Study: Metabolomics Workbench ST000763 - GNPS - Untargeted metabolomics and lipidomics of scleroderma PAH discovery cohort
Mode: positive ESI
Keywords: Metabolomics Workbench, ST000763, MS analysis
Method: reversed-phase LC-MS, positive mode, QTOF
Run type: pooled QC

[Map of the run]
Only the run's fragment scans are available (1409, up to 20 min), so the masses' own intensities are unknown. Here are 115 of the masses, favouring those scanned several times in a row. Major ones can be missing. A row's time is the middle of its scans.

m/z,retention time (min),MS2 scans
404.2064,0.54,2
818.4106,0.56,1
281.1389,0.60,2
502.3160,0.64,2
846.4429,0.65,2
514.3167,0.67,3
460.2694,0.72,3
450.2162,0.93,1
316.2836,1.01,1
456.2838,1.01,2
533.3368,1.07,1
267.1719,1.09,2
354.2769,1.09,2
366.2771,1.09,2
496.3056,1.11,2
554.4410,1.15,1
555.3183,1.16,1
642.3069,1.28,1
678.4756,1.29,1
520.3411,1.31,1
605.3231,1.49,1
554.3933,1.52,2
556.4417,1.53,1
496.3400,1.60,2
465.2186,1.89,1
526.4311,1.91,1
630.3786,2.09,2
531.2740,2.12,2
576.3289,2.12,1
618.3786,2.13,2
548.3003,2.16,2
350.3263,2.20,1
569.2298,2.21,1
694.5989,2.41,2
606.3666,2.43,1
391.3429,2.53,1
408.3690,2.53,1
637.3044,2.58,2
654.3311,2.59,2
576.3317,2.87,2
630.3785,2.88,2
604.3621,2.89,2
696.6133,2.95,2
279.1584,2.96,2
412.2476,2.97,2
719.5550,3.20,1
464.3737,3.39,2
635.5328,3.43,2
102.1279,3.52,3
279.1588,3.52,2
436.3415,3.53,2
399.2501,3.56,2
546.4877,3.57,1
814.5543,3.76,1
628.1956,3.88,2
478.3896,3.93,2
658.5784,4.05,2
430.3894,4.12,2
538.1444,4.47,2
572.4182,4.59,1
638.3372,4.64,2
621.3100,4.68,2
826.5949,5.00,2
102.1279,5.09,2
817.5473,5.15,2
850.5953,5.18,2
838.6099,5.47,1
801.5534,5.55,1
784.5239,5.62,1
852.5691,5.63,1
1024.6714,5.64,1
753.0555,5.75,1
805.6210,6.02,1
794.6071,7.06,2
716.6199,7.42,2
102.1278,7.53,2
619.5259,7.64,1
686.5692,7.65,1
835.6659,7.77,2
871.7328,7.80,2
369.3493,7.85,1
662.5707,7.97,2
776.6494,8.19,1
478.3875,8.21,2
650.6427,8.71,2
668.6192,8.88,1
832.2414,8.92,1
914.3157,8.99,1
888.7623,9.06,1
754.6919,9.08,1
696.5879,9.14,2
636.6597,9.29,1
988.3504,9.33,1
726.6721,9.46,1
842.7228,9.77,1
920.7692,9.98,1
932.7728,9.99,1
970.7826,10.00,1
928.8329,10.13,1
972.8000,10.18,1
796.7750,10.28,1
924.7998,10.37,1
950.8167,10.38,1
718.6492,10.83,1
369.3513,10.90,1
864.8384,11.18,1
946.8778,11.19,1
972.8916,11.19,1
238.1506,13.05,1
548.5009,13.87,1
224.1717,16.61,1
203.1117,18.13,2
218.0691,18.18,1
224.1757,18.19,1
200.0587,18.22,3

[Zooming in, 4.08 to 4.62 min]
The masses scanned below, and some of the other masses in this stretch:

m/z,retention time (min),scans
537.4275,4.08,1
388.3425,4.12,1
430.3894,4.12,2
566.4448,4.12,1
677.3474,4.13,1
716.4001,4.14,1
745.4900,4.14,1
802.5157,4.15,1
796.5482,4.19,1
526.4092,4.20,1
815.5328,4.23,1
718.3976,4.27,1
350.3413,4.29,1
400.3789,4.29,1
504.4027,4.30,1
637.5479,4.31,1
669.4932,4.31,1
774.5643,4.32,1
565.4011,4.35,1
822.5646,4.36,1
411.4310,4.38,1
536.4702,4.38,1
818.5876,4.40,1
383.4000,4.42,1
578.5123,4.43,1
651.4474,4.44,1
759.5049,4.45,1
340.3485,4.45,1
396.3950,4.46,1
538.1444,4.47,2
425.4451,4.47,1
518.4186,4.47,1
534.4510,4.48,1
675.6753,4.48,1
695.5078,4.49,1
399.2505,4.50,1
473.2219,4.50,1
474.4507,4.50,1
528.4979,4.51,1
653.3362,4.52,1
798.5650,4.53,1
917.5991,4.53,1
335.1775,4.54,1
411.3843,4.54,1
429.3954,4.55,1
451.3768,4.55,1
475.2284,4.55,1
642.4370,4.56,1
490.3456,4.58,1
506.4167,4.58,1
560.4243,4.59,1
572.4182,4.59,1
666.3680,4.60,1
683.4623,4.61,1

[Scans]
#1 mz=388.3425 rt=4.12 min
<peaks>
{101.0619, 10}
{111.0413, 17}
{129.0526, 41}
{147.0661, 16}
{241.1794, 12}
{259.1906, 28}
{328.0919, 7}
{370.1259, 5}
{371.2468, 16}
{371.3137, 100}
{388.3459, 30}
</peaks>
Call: Ion formula probably C22H46NO4+. This ion alone may not settle the call.

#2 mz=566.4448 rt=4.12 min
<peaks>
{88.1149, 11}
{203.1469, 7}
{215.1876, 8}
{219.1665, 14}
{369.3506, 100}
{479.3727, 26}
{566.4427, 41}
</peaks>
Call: Tentatively cholesteryl galactoside, CC(C)CCCC(C)C1CCC2C3CC=C4CC(OC5OC(CO)C(O)C(O)C5O)CCC4(C)C3CCC12C or a related isomer (C33H56O6, [M+NH4]+). Likely class: Steroids and steroid derivatives.
Peak formulas, by exact mass: m/z 369.3506 C27H45+ loss of C6H15NO6 | m/z 479.3727 C29H51O5+ loss of C4H9NO | m/z 566.4427 precursor

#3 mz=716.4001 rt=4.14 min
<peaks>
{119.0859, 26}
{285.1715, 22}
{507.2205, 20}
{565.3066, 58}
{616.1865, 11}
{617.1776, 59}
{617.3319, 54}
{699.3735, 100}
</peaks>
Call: Losses from the precursor: NH3 to 699.3735. Low-mass fragments fit 119.0859 C9H11+. No formula scored well. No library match.

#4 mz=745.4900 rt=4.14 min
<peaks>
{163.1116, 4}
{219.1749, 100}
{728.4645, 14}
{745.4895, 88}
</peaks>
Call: [M+NH4]+ of C44H61N3O6; best candidate, uncertain: CC(C)(C)c1cc(Cn2c(=O)n(Cc3cc(C(C)(C)C)c(O)c(C(C)(C)C)c3)c(=O)n(Cc3cc(C(C)(C)C)c(O)c(C(C)(C)C)c3)c2=O)ccc1O.
Peak formulas, by exact mass: m/z 163.1116 C11H15O+ | m/z 219.1749 C15H23O+ | m/z 728.4645 C44H62N3O6+ loss of NH3 | m/z 745.4895 precursor
Possible structures for C44H61N3O6 [M+NH4]+ (probability): CC(C)(C)c1cc(Cn2c(=O)n(Cc3cc(C(C)(C)C)c(O)c(C(C)(C)C)c3)c(=O)n(Cc3cc(C(C)(C)C)c(O)c(C(C)(C)C)c3)c2=O)ccc1O 0.67 | none of these 0.33

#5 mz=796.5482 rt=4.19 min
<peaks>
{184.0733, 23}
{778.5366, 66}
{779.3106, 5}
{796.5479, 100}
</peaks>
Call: Likely formula C44H78NO9P ([M+H]+, ion C44H79NO9P+).
Peak formulas, by exact mass: m/z 184.0733 C5H15NO4P+ | m/z 778.5366 C44H77NO8P+ loss of H2O | m/z 796.5479 precursor

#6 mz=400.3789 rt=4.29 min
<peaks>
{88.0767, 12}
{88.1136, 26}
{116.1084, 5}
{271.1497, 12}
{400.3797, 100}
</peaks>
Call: Ion formula probably C24H50NO3+.
Peak formulas, by exact mass: m/z 88.0767 C4H10NO+ | m/z 88.1136 C5H14N+ | m/z 116.1084 C6H14NO+ | m/z 400.3797 precursor

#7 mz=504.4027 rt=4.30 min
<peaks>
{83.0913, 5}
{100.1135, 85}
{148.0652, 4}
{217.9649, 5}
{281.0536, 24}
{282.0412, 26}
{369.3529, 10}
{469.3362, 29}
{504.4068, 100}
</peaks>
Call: Ion formula probably C31H54NO4+. This scan alone may not settle the call.
Peak formulas, by exact mass: m/z 100.1135 C6H14N+ | m/z 369.3529 C27H45+ loss of C4H9NO4 | m/z 504.4068 precursor

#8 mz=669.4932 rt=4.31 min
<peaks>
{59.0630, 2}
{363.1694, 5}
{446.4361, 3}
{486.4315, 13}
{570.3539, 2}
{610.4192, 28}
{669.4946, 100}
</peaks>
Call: Tentatively the lipid SM 30:1;O2 (C35H71N2O6P, [M+Na]+).
Peak formulas, by exact mass: m/z 610.4192 C32H62NNaO6P+ loss of C3H9N | m/z 669.4946 precursor

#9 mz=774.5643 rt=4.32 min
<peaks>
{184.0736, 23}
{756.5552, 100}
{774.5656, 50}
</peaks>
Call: Probably PC 34:2;O, C42H80NO9P, as [M+H]+.
Peak formulas, by exact mass: m/z 184.0736 C5H15NO4P+ | m/z 756.5552 C42H79NO8P+ loss of H2O | m/z 774.5656 precursor

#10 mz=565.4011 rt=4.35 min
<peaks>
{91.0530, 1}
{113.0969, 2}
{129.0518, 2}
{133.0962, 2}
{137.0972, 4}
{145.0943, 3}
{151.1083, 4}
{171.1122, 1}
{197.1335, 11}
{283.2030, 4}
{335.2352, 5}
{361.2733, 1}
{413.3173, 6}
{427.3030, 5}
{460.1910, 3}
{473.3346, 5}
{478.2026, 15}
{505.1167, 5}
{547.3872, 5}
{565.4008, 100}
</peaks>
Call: Low-mass fragments fit 151.1083 C5H15N2O3+, 137.0972 C9H13O+. No formula scored well. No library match.

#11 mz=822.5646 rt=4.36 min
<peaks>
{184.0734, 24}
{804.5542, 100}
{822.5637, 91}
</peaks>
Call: Probably PC 38:6;O, C46H80NO9P, as [M+H]+.
Peak formulas, by exact mass: m/z 184.0734 C5H15NO4P+ | m/z 804.5542 C46H79NO8P+ loss of H2O | m/z 822.5637 precursor

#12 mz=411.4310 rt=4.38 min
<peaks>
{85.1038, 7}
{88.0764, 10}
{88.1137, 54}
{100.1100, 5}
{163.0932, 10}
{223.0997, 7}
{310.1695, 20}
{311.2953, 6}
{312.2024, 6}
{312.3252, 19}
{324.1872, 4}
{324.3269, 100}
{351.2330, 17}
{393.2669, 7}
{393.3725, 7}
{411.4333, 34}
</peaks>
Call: Ion formula probably C26H55N2O+. This scan alone may not settle the call.

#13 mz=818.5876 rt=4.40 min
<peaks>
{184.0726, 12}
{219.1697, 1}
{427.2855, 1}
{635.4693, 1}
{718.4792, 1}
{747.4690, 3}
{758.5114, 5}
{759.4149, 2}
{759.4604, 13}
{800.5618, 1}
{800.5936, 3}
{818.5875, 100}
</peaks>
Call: Ion formula probably C44H85NO10P+. This scan alone may not settle the call.

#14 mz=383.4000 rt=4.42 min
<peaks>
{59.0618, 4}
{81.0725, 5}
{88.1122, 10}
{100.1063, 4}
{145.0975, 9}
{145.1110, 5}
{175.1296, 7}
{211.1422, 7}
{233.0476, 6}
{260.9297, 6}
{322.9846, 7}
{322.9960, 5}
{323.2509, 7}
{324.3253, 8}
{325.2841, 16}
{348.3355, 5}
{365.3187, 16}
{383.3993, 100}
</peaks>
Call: Ion formula probably C24H51N2O+. This scan alone may not settle the call.

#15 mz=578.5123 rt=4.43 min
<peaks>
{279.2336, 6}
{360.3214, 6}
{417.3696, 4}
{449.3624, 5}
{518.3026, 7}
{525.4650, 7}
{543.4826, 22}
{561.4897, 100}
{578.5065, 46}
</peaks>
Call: Likely formula C36H64O4 ([M+NH4]+, ion C36H68NO4+). This scan alone may not settle the call.
Peak formulas, by exact mass: m/z 279.2336 C18H31O2+ | m/z 449.3624 C28H49O4+ loss of C8H19N | m/z 543.4826 C36H63O3+ loss of H2O + NH3 | m/z 561.4897 C36H65O4+ loss of NH3
Possible structures for C36H64O4 [M+NH4]+ (probability): CCCCCCC1C=CC(CCCCCCCC(=O)O)C(C=CCCCCCCCC(=O)O)C1CCCCCC 0.23 | CCCCCC1C=CC(CCCCCCCCC(=O)O)C(CC=CCCCCCCCC(=O)O)C1CCCCC 0.10 | CCCCCC=CCC1C(CCCCCC)C=CC(CCCCCCCC(=O)O)C1CCCCCCCC(=O)O 0.09 | CCCCCCCCC1C=CC(CCCCCC(=O)O)C(CC=CCCCCC(=O)O)C1CCCCCCCC 0.03 | CCCCCC=CC1C(CCCCC)C=CC(CCCCCCCCC(=O)O)C1CCCCCCCCC(=O)O 0.03 | none of these 0.52

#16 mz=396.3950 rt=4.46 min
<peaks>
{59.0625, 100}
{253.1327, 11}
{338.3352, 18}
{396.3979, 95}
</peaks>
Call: Ion formula probably C24H50N3O+. This ion alone may not settle the call. Much of the strong signal is not assigned to this ion.

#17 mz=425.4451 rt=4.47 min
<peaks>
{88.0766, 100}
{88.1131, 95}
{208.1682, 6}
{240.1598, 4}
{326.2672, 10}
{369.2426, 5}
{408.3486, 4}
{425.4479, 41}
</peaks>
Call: Ion formula probably C27H57N2O+. This scan alone may not settle the call.
Peak formulas, by exact mass: m/z 88.0766 C4H10NO+ | m/z 88.1131 C5H14N+ | m/z 425.4479 precursor

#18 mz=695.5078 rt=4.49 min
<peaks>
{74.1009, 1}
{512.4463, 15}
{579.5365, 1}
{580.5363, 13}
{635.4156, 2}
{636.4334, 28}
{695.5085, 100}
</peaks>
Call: Ion formula C37H73N2NaO6P+; adduct and structure open.

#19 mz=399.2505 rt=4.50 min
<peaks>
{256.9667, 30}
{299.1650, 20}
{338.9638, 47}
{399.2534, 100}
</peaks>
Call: Ion formula probably C18H40O7P+.

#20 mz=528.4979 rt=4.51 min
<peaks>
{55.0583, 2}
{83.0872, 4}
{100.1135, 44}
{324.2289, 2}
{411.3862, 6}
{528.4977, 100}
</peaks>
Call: Low-mass fragments fit 100.1135 C6H14N+. Ranked ion formulas (unconfirmed): C32H66NO4+ 0.77. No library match.

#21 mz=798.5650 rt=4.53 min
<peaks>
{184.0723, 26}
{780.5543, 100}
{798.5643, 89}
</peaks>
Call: Likely formula C44H80NO9P ([M+H]+, ion C44H81NO9P+).
Peak formulas, by exact mass: m/z 780.5543 C44H79NO8P+ loss of H2O | m/z 798.5643 precursor

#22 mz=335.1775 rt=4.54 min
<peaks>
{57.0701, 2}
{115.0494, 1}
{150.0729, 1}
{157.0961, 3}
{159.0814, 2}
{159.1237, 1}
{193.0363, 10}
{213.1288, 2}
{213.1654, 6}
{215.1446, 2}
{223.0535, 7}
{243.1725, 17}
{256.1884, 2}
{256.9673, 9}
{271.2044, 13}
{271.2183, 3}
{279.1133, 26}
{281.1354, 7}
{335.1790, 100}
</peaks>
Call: Ion formula probably C19H28O3P+. Possibly formed in the source.

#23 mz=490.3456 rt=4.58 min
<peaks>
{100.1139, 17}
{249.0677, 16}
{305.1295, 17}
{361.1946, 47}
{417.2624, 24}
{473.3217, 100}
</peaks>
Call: Ion formula probably C29H49NO3P+.
Peak formulas, by exact mass: m/z 249.0677 C13H14O3P+ | m/z 305.1295 C17H22O3P+ loss of C12H27N | m/z 361.1946 C21H30O3P+ loss of C8H19N | m/z 473.3217 C29H46O3P+ loss of NH3

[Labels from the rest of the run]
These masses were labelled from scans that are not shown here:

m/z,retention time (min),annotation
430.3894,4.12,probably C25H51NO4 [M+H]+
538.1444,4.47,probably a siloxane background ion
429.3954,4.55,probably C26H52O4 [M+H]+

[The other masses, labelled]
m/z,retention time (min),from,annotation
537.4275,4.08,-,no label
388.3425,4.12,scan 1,tentatively C22H46NO4+
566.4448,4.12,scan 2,"tentatively cholesteryl galactoside or an isomer, C33H56O6 [M+NH4]+"
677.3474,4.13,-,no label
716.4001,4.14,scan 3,no label
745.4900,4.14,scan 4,"tentatively CC(C)(C)c1cc(Cn2c(=O)n(Cc3cc(C(C)(C)C)c(O)c(C(C)(C)C)c3)c(=O)n(Cc3cc(C(C)(C)C)c(O)c(C(C)(C)C)c3)c2=O)ccc1O, C44H61N3O6 [M+NH4]+, usually a lab contaminant"
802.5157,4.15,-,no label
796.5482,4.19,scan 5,probably C44H78NO9P [M+H]+
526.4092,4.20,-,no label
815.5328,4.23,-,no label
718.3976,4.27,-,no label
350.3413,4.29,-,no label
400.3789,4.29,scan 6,tentatively C24H50NO3+
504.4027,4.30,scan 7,tentatively C31H54NO4+
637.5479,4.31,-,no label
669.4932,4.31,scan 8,"tentatively SM 30:1;O2, C35H71N2O6P [M+Na]+"
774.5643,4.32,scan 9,"likely PC 34:2;O, C42H80NO9P [M+H]+"
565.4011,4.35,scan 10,no label
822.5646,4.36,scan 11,"likely PC 38:6;O, C46H80NO9P [M+H]+"
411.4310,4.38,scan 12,tentatively C26H55N2O+
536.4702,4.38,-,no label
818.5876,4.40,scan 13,tentatively C44H85NO10P+
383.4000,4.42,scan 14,tentatively C24H51N2O+
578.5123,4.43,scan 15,probably C36H64O4 [M+NH4]+
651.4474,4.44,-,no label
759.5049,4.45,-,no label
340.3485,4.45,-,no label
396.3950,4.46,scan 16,tentatively C24H50N3O+ (the spectrum may be mixed)
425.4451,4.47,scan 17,tentatively C27H57N2O+
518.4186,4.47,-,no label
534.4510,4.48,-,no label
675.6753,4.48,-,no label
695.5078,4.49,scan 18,probably C37H73N2NaO6P+
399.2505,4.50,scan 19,tentatively C18H40O7P+
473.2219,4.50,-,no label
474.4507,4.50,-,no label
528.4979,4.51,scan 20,no label
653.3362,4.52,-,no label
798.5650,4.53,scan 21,probably C44H80NO9P [M+H]+
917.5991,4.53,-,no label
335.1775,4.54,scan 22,tentatively C19H28O3P+
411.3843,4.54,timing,probably [M+H-H2O]+ of the molecule that gives 429.3954 (C26H52O4)
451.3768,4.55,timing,probably [M+Na]+ of the molecule that gives 429.3954 (C26H52O4)
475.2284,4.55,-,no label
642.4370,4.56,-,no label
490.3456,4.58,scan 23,tentatively C29H49NO3P+
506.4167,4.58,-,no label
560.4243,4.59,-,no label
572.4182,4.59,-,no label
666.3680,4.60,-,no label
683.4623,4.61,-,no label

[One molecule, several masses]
- At 4.55 min, 3 masses probably come from one molecule, C26H52O4: 429.3954 [M+H]+, 451.3768 [M+Na]+ and 411.3843 [M+H-H2O]+.